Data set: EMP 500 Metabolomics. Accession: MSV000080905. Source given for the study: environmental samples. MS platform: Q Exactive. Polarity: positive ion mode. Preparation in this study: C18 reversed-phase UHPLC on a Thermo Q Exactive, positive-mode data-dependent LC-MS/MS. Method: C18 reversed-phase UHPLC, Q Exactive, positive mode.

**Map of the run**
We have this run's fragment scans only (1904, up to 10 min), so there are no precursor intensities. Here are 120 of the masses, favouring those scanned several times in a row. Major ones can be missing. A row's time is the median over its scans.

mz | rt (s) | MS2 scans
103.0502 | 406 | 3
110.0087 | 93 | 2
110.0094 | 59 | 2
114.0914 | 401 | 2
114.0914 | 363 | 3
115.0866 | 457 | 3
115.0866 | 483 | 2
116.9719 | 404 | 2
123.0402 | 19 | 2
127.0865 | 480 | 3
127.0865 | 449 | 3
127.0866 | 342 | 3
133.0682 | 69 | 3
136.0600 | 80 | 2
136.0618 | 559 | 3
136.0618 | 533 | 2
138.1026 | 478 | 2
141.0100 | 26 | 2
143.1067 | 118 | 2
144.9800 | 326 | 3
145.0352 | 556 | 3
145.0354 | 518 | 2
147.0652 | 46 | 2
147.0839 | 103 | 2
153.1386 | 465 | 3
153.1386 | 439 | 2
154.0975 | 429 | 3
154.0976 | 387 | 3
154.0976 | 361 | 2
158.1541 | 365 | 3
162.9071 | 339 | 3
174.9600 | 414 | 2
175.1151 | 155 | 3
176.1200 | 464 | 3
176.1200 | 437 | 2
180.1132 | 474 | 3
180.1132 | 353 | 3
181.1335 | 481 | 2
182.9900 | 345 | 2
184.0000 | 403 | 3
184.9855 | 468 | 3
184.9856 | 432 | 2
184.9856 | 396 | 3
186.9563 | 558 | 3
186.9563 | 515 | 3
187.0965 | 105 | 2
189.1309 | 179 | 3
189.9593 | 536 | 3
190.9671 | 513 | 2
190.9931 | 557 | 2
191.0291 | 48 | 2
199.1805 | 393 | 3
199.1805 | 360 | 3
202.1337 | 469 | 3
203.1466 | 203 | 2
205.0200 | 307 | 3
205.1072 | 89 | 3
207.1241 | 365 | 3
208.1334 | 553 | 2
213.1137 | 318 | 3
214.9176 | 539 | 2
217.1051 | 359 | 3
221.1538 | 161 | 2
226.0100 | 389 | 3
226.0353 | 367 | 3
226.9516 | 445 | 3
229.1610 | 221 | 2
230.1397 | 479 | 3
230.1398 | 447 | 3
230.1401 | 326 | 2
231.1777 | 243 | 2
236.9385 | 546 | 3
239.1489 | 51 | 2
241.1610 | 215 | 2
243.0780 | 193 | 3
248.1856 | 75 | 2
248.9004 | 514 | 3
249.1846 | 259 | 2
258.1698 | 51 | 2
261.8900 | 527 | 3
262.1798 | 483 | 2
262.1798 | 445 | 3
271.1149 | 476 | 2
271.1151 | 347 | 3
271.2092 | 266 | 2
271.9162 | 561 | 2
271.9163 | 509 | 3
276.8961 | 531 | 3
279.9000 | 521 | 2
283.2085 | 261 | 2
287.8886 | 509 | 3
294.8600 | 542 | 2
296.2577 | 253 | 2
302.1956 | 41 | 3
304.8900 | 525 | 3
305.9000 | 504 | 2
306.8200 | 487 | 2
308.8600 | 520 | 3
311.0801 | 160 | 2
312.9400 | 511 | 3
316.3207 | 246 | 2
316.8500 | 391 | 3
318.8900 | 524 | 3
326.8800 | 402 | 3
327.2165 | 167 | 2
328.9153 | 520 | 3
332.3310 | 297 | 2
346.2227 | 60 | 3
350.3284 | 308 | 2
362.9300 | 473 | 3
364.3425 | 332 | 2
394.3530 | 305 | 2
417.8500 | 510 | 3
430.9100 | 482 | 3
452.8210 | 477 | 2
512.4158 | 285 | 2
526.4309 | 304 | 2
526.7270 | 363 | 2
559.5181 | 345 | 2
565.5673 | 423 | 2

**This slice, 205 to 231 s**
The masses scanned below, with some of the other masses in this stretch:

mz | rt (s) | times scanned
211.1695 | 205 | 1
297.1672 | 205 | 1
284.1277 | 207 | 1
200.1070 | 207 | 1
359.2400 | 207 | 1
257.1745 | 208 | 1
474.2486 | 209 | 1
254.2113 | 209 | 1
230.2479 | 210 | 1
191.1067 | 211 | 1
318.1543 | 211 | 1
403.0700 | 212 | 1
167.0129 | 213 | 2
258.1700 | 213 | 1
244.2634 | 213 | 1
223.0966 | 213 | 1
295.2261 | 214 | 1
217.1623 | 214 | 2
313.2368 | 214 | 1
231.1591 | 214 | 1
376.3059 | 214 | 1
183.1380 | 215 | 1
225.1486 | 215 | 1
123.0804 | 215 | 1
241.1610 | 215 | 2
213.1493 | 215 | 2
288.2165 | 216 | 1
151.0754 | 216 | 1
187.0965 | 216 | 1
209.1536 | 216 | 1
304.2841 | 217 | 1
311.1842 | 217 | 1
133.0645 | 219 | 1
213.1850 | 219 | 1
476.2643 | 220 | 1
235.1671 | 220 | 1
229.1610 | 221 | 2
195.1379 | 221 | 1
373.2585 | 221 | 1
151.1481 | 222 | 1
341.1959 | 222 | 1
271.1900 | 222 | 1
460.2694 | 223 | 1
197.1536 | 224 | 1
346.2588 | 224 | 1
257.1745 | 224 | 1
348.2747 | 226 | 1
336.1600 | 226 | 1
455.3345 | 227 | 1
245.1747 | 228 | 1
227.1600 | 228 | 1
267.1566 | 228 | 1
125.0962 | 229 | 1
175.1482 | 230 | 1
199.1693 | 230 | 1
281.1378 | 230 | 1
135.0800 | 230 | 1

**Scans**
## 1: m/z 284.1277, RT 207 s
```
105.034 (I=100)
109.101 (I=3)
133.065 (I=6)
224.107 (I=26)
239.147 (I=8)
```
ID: [M+H]+ of C17H17NO3: methyl 2-benzamido-3-phenylpropanoate, COC(=O)C(Cc1ccccc1)NC(=O)c1ccccc1. Estimated probability 0.98.
Fragment ions: m/z 224.107 C15H14NO+ (C2H4O2 lost); m/z 133.065 C9H9O+; m/z 105.034 C7H5O+ benzoyl
Ranked candidates for C17H17NO3 [M+H]+: 98% methyl 2-benzamido-3-phenylpropanoate, COC(=O)C(Cc1ccccc1)NC(=O)c1ccccc1; 2% not listed

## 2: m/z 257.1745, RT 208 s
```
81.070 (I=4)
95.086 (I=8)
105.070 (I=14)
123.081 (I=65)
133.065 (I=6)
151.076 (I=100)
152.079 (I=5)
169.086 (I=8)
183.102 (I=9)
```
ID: Ion C14H25O4+, likely [M+H]+ of C14H24O4; structure open. Much of the strong signal is not assigned to this ion.

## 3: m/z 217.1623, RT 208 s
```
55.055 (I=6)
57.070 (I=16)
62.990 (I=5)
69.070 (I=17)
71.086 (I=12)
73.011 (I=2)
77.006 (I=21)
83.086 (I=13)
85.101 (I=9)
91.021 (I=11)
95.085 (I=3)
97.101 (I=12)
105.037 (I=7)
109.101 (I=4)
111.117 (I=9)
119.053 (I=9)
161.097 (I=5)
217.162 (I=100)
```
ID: Ion C12H25OS+, likely [M+H]+ of C12H24OS; structure open. Estimated probability 0.94.
Fragment ions: m/z 217.162 C12H25OS+ precursor; m/z 119.053 C5H11OS+ (C7H14 lost); m/z 111.117 C8H15+; m/z 109.101 C8H13+; m/z 105.037 C4H9OS+; m/z 97.101 C7H13+; m/z 95.085 C7H11+; m/z 91.021 C3H7OS+; m/z 85.101 C6H13+; m/z 83.086 C6H11+; m/z 77.006 C2H5OS+; m/z 73.011 C3H5S+; m/z 71.086 C5H11+; m/z 69.070 C5H9+; m/z 62.990 CH3OS+; m/z 57.070 C4H9+; m/z 55.055 C4H7+
Ranked candidates for C12H24OS [M+H]+: 10% CCCCCCCCCCCC=S=O (in silico); 90% not listed

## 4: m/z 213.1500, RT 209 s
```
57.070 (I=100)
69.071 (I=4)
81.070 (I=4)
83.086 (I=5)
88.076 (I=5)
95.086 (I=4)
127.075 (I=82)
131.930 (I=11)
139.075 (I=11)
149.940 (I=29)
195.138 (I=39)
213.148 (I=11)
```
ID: Ion C12H21O3+, likely [M+H]+ of C12H20O3; structure open. Estimated probability 0.89.
Fragment ions: m/z 213.148 C12H21O3+ precursor; m/z 195.138 C12H19O2+ (H2O lost); m/z 139.075 C8H11O2+ (C4H10O lost); m/z 127.075 C7H11O2+ (C5H10O lost); m/z 83.086 C6H11+; m/z 57.070 C4H9+

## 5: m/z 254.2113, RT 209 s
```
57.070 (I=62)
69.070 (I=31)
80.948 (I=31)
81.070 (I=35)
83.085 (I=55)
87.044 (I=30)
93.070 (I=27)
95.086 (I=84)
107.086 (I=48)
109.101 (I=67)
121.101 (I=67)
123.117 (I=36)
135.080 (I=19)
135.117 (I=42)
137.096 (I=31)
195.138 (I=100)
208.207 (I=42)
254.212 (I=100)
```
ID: The ion is C15H28NO2+. Estimated probability 1.00.
Fragment ions: m/z 254.212 C15H28NO2+ precursor; m/z 208.207 C14H26N+ (CH2O2 lost); m/z 195.138 C12H19O2+ (C3H9N lost); m/z 137.096 C9H13O+; m/z 135.117 C10H15+; m/z 135.080 C9H11O+; m/z 123.117 C9H15+; m/z 121.101 C9H13+; m/z 109.101 C8H13+; m/z 107.086 C8H11+; m/z 95.086 C7H11+; m/z 93.070 C7H9+; m/z 87.044 C4H7O2+; m/z 83.085 C6H11+; m/z 81.070 C6H9+; m/z 69.070 C5H9+; m/z 57.070 C4H9+

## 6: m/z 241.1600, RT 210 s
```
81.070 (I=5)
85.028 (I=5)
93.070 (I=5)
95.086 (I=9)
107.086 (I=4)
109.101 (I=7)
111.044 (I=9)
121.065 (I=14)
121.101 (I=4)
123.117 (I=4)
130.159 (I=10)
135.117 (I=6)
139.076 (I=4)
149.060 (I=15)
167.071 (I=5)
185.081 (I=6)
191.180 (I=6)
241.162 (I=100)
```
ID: Small ions: 135.117 C10H15+, 130.159 C8H20N+, 123.117 C9H15+, 121.101 C9H13+, 121.065 C8H9O+, 109.101 C8H13+, 107.086 C8H11+, 95.086 C7H11+, 93.070 C7H9+, 81.070 C6H9+. No formula scored well. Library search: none.

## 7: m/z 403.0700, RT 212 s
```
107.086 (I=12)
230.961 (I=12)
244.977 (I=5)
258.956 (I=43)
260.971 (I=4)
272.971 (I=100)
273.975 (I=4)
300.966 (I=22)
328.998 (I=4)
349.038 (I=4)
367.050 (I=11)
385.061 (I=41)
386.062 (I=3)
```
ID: Ion formula probably C18H21Cl2O6+. Estimated probability 0.83.
Fragment ions: m/z 385.061 C18H19Cl2O5+ (H2O lost); m/z 367.050 C18H17Cl2O4+ (2 H2O lost); m/z 300.966 C12H7Cl2O5+; m/z 272.971 C11H7Cl2O4+; m/z 258.956 C10H5Cl2O4+; m/z 244.977 C10H7Cl2O3+; m/z 230.961 C9H5Cl2O3+; m/z 107.086 C8H11+

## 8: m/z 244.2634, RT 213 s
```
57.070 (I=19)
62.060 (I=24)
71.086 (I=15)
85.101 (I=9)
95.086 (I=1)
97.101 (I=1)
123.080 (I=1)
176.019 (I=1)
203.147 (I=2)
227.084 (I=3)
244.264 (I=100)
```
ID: The ion is C15H34NO+. Estimated probability 1.00.
Fragment ions: m/z 244.264 C15H34NO+ precursor; m/z 95.086 C7H11+; m/z 85.101 C6H13+; m/z 71.086 C5H11+; m/z 62.060 C2H8NO+; m/z 57.070 C4H9+

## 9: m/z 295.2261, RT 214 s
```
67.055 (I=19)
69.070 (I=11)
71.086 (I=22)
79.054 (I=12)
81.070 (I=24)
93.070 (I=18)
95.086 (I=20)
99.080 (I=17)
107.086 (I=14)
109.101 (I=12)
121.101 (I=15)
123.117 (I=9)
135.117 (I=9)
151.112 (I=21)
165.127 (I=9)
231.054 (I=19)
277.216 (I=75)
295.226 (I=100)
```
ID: The ion is C18H31O3+. Estimated probability 0.99. Class: Fatty Acyls.
Fragment ions: m/z 295.226 C18H31O3+ precursor; m/z 277.216 C18H29O2+ (H2O lost); m/z 165.127 C11H17O+; m/z 151.112 C10H15O+; m/z 135.117 C10H15+; m/z 123.117 C9H15+; m/z 121.101 C9H13+; m/z 109.101 C8H13+; m/z 107.086 C8H11+; m/z 99.080 C6H11O+; m/z 95.086 C7H11+; m/z 93.070 C7H9+; m/z 81.070 C6H9+; m/z 79.054 C6H7+; m/z 71.086 C5H11+; m/z 69.070 C5H9+; m/z 67.055 C5H7+

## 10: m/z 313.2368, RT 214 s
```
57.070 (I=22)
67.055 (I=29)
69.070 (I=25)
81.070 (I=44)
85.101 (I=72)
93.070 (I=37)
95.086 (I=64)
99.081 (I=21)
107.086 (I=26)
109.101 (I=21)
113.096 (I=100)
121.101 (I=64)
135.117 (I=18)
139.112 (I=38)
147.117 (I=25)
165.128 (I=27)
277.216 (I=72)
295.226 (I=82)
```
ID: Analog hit: FA 18:1;O2 | [M+H-H2O]+ | delta +15.9949 | +O. 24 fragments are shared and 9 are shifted. That gives C18H33O4+. Most simply an extra oxygen (hydroxylated or oxidized form), position undetermined. The link is tentative.
Fragment ions: m/z 295.226 C18H31O3+ (H2O lost); m/z 277.216 C18H29O2+ (2 H2O lost); m/z 165.128 C11H17O+; m/z 147.117 C11H15+; m/z 139.112 C9H15O+; m/z 135.117 C10H15+; m/z 121.101 C9H13+; m/z 113.096 C7H13O+; m/z 109.101 C8H13+; m/z 107.086 C8H11+; m/z 99.081 C6H11O+; m/z 95.086 C7H11+; m/z 93.070 C7H9+; m/z 85.101 C6H13+; m/z 81.070 C6H9+; m/z 69.070 C5H9+; m/z 67.055 C5H7+; m/z 57.070 C4H9+

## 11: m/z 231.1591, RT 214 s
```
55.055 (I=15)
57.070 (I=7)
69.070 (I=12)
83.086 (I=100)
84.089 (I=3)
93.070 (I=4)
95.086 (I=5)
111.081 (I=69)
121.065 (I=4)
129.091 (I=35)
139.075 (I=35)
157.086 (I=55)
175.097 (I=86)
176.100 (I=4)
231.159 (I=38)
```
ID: Ion C12H23O4+, likely [M+H]+ of C12H22O4; structure open. Estimated probability 0.99. Class: Fatty Acyls.
Fragment ions: m/z 231.159 C12H23O4+ precursor; m/z 175.097 C8H15O4+ (C4H8 lost); m/z 157.086 C8H13O3+ (C4H10O lost); m/z 129.091 C7H13O2+; m/z 111.081 C7H11O+; m/z 95.086 C7H11+; m/z 93.070 C7H9+; m/z 83.086 C6H11+; m/z 69.070 C5H9+; m/z 57.070 C4H9+; m/z 55.055 C4H7+

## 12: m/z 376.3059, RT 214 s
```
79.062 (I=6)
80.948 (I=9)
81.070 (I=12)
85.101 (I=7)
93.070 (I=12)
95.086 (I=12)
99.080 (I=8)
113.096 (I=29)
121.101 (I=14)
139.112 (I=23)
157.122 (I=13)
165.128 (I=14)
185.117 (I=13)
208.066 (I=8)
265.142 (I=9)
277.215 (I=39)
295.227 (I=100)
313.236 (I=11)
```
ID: Ion C20H42NO5+, likely [M+NH4]+ of C20H38O5; structure open. Estimated probability 0.90.
Fragment ions: m/z 313.236 C18H33O4+; m/z 295.227 C18H31O3+; m/z 277.215 C18H29O2+; m/z 185.117 C10H17O3+; m/z 165.128 C11H17O+; m/z 157.122 C9H17O2+; m/z 139.112 C9H15O+; m/z 121.101 C9H13+; m/z 113.096 C7H13O+; m/z 99.080 C6H11O+; m/z 95.086 C7H11+; m/z 93.070 C7H9+; m/z 85.101 C6H13+; m/z 81.070 C6H9+

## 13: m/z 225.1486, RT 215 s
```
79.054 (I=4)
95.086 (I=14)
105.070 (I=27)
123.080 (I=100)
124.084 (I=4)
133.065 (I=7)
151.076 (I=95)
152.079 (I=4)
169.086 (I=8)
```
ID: The ion is C13H21O3+. Estimated probability 1.00.
Fragment ions: m/z 169.086 C9H13O3+ (C4H8 lost); m/z 151.076 C9H11O2+ (C4H10O lost); m/z 123.080 C8H11O+; m/z 105.070 C8H9+; m/z 95.086 C7H11+

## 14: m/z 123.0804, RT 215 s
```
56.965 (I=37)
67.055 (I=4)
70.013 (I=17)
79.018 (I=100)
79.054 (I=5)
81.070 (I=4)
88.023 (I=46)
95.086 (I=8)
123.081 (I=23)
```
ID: Ion C8H11O+, likely [M+H]+ of C8H10O; structure open. Estimated probability 0.99.
Fragment ions: m/z 123.081 C8H11O+ precursor; m/z 95.086 C7H11+ (CO lost); m/z 79.054 C6H7+ (C2H4O lost); m/z 79.018 C5H3O+ (C3H8 lost); m/z 67.055 C5H7+ (C3H4O lost)

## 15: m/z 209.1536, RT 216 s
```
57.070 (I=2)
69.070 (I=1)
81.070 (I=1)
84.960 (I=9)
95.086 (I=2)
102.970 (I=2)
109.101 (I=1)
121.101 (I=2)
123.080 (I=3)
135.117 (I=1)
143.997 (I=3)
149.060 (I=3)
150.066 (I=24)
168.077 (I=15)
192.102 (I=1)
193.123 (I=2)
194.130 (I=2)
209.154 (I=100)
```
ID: The ion is C13H21O2+. This scan alone may not settle the call.

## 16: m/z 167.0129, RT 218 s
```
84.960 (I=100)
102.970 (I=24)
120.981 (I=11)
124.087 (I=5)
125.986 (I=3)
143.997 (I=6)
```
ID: Likely inorganic or metal-containing ion. Estimated probability 0.80.

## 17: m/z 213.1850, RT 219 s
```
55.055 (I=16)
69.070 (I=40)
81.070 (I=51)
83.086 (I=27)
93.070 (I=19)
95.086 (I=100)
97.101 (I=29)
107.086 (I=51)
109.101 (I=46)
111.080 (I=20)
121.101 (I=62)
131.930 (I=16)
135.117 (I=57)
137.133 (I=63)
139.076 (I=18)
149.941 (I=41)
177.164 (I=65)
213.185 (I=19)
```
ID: Ion C13H25O2+, likely [M+H]+ of C13H24O2; structure open. Estimated probability 0.89.
Fragment ions: m/z 213.185 C13H25O2+ precursor; m/z 177.164 C13H21+ (2 H2O lost); m/z 137.133 C10H17+ (C3H8O2 lost); m/z 135.117 C10H15+; m/z 111.080 C7H11O+; m/z 109.101 C8H13+; m/z 107.086 C8H11+; m/z 97.101 C7H13+; m/z 95.086 C7H11+; m/z 93.070 C7H9+; m/z 83.086 C6H11+; m/z 81.070 C6H9+; m/z 69.070 C5H9+; m/z 55.055 C4H7+

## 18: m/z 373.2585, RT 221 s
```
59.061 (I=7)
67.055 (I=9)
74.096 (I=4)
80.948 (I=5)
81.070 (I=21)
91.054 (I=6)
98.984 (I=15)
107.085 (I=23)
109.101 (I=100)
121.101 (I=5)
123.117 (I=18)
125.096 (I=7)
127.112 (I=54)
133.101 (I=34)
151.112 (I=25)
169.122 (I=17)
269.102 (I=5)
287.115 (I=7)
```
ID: The ion is C20H37O6+. Estimated probability 1.00.
Fragment ions: m/z 169.122 C10H17O2+; m/z 151.112 C10H15O+; m/z 133.101 C10H13+; m/z 127.112 C8H15O+; m/z 125.096 C8H13O+; m/z 123.117 C9H15+; m/z 121.101 C9H13+; m/z 109.101 C8H13+; m/z 107.085 C8H11+; m/z 91.054 C7H7+; m/z 81.070 C6H9+; m/z 67.055 C5H7+
Ranked candidates: 9% verbalactone, CCCCCC1CC(O)CC(=O)OC(CCCCC)CC(O)CC(=O)O1 as [M+H]+; 4% 4-Hydroxy-10-methyl-2-oxecanone, CC1CCCCCC(O)CC(=O)O1 as [2M+H]+; 4% 4-hydroxy-6-(3-methylbutyl)oxan-2-one, CC(C)CCC1CC(O)CC(=O)O1 as [2M+H]+; 3% 4-hydroxy-6-pentyloxan-2-one, CCCCCC1CC(O)CC(=O)O1 as [2M+H]+; 80% not listed

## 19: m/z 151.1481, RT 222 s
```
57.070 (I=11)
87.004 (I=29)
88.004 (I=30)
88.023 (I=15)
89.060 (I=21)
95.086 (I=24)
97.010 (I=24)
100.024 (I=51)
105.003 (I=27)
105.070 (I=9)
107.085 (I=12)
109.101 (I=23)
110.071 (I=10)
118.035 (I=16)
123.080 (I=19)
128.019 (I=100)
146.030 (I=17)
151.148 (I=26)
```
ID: The ion is C11H19+. This scan alone may not settle the call. Much of the strong signal is not assigned to this ion.

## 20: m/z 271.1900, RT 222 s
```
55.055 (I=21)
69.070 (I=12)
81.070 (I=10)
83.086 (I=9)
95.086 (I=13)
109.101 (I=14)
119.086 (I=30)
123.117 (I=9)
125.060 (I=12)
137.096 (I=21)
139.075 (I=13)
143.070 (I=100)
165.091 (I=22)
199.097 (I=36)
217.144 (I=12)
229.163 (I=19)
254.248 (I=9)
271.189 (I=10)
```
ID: Ion C15H27O4+, likely [M+H]+ of C15H26O4; structure open. Estimated probability 0.82.
Fragment ions: m/z 271.189 C15H27O4+ precursor; m/z 217.144 C11H21O4+ (C4H6 lost); m/z 199.097 C10H15O4+ (C5H12 lost); m/z 143.070 C7H11O3+; m/z 139.075 C8H11O2+; m/z 137.096 C9H13O+; m/z 125.060 C7H9O2+; m/z 123.117 C9H15+; m/z 119.086 C9H11+; m/z 109.101 C8H13+; m/z 95.086 C7H11+; m/z 83.086 C6H11+; m/z 81.070 C6H9+; m/z 69.070 C5H9+; m/z 55.055 C4H7+

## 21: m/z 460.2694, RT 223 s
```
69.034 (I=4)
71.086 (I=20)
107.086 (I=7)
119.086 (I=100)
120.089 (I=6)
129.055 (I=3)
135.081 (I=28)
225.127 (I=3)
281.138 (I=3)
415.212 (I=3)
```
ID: Candidate ion formulas, none certain: C26H38NO6+, score 0.74. Assuming C26H38NO6+: peaks explained: 135.081 C9H11O+, 119.086 C9H11+, 107.086 C8H11+, 71.086 C5H11+, 69.034 C4H5O+. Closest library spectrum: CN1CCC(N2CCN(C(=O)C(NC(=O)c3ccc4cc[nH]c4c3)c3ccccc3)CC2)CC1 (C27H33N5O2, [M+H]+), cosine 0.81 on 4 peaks; too weak to name it.

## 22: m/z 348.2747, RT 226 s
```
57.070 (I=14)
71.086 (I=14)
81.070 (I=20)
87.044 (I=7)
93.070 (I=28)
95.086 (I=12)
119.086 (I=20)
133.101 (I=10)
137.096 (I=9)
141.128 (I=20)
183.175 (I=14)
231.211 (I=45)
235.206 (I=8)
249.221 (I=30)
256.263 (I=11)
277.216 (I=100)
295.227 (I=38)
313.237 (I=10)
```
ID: Tentatively the lipid FA 18:1;O3 (C18H34O5, [M+NH4]+). Estimated probability 0.50.
Fragment ions: m/z 313.237 C18H33O4+ (H2O + NH3 lost); m/z 295.227 C18H31O3+ (2 H2O + NH3 lost); m/z 277.216 C18H29O2+; m/z 256.263 C16H34NO+ (C2H4O4 lost); m/z 249.221 C17H29O+; m/z 235.206 C16H27O+; m/z 231.211 C17H27+; m/z 183.175 C12H23O+; m/z 141.128 C9H17O+; m/z 137.096 C9H13O+; m/z 133.101 C10H13+; m/z 119.086 C9H11+; m/z 95.086 C7H11+; m/z 93.070 C7H9+; m/z 87.044 C4H7O2+; m/z 81.070 C6H9+; m/z 71.086 C5H11+; m/z 57.070 C4H9+

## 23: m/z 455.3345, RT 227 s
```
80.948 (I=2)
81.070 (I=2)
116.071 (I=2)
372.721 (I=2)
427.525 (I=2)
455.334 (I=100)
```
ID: Ion formula probably C24H48NaO6+. Another ion of the same compound would help confirm this.

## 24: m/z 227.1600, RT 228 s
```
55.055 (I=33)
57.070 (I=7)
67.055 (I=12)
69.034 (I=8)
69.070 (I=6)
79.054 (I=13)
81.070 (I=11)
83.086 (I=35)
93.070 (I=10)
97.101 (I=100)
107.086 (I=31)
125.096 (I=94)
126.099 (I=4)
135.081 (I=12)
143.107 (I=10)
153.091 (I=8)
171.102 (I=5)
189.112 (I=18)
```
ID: Small ions: 67.055 C5H7+, 57.070 C4H9+, 55.055 C4H7+. No formula scored well. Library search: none.

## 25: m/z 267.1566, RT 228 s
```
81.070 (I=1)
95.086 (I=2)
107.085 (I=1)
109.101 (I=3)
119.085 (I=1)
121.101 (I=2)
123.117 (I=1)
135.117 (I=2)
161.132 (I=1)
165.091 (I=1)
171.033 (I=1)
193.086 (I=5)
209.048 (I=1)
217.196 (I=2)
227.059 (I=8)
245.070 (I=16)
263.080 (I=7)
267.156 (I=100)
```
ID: The ion is C13H24NaO4+. Another ion of the same compound would help confirm this.

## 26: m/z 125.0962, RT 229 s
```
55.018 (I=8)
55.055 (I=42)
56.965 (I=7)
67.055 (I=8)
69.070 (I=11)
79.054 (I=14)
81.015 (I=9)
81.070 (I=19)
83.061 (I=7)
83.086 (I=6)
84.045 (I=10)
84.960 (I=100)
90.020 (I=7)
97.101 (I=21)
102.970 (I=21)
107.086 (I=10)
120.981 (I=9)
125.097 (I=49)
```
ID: Ion C8H13O+, likely [M+H]+ of C8H12O; structure open.

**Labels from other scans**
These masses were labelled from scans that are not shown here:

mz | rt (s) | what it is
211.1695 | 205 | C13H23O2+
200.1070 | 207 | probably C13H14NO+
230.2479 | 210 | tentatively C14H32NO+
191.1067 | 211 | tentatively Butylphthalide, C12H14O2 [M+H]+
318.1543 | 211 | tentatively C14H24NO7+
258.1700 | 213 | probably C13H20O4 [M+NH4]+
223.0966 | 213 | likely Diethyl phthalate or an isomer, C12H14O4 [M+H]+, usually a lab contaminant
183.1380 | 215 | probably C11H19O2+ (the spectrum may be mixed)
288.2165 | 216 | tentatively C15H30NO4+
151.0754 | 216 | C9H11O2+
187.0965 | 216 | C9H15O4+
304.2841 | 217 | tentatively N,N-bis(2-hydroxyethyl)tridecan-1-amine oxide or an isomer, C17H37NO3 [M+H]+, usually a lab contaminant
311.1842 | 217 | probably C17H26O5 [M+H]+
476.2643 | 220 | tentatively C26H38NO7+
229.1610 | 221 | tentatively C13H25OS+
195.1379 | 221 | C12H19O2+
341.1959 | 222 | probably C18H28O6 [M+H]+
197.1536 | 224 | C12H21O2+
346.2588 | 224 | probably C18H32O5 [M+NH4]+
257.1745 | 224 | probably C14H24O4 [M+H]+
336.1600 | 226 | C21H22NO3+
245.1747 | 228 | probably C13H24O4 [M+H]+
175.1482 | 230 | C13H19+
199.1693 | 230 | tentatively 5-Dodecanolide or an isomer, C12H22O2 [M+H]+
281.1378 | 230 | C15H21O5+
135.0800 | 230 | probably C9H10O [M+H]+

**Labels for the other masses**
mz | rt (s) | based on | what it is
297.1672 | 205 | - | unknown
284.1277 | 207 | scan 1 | methyl 2-benzamido-3-phenylpropanoate, C17H17NO3 [M+H]+
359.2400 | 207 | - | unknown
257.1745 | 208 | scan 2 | probably C14H24O4 [M+H]+ (the spectrum may be mixed)
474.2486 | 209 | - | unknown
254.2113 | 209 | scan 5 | C15H28NO2+
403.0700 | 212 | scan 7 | tentatively C18H21Cl2O6+
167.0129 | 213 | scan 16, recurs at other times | probably an inorganic or metal-containing ion (perhaps background, or a peak's tail)
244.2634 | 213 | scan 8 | C15H34NO+
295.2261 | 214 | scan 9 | C18H31O3+
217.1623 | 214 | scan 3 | probably C12H24OS [M+H]+
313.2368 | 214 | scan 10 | C18H33O4+
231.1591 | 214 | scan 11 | probably C12H22O4 [M+H]+
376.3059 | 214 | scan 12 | probably C20H38O5 [M+NH4]+
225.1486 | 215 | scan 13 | C13H21O3+
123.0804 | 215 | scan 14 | probably C8H10O [M+H]+
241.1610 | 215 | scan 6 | unknown
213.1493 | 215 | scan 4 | probably C12H20O3 [M+H]+
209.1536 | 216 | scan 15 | probably C13H21O2+
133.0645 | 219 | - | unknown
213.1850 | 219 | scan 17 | probably C13H24O2 [M+H]+
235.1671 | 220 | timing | probably [M+Na]+ of the molecule that gives 213.1850 (C13H24O2)
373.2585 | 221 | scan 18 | C20H37O6+
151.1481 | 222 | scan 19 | probably C11H19+ (the spectrum may be mixed)
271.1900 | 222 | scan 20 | probably C15H26O4 [M+H]+
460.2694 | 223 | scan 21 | unknown
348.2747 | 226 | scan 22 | tentatively FA 18:1;O3, C18H34O5 [M+NH4]+
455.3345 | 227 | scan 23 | tentatively C24H48NaO6+
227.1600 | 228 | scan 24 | unknown
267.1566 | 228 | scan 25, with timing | probably [M+Na]+ of the molecule that gives 245.1747 (C13H24O4)
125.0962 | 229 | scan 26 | probably C8H12O [M+H]+

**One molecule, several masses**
- At 219 s, 2 masses probably come from one molecule, C13H24O2: 213.1850 [M+H]+ and 235.1671 [M+Na]+.
- At 228 s, 2 masses probably come from one molecule, C13H24O4: 245.1747 [M+H]+ and 267.1566 [M+Na]+.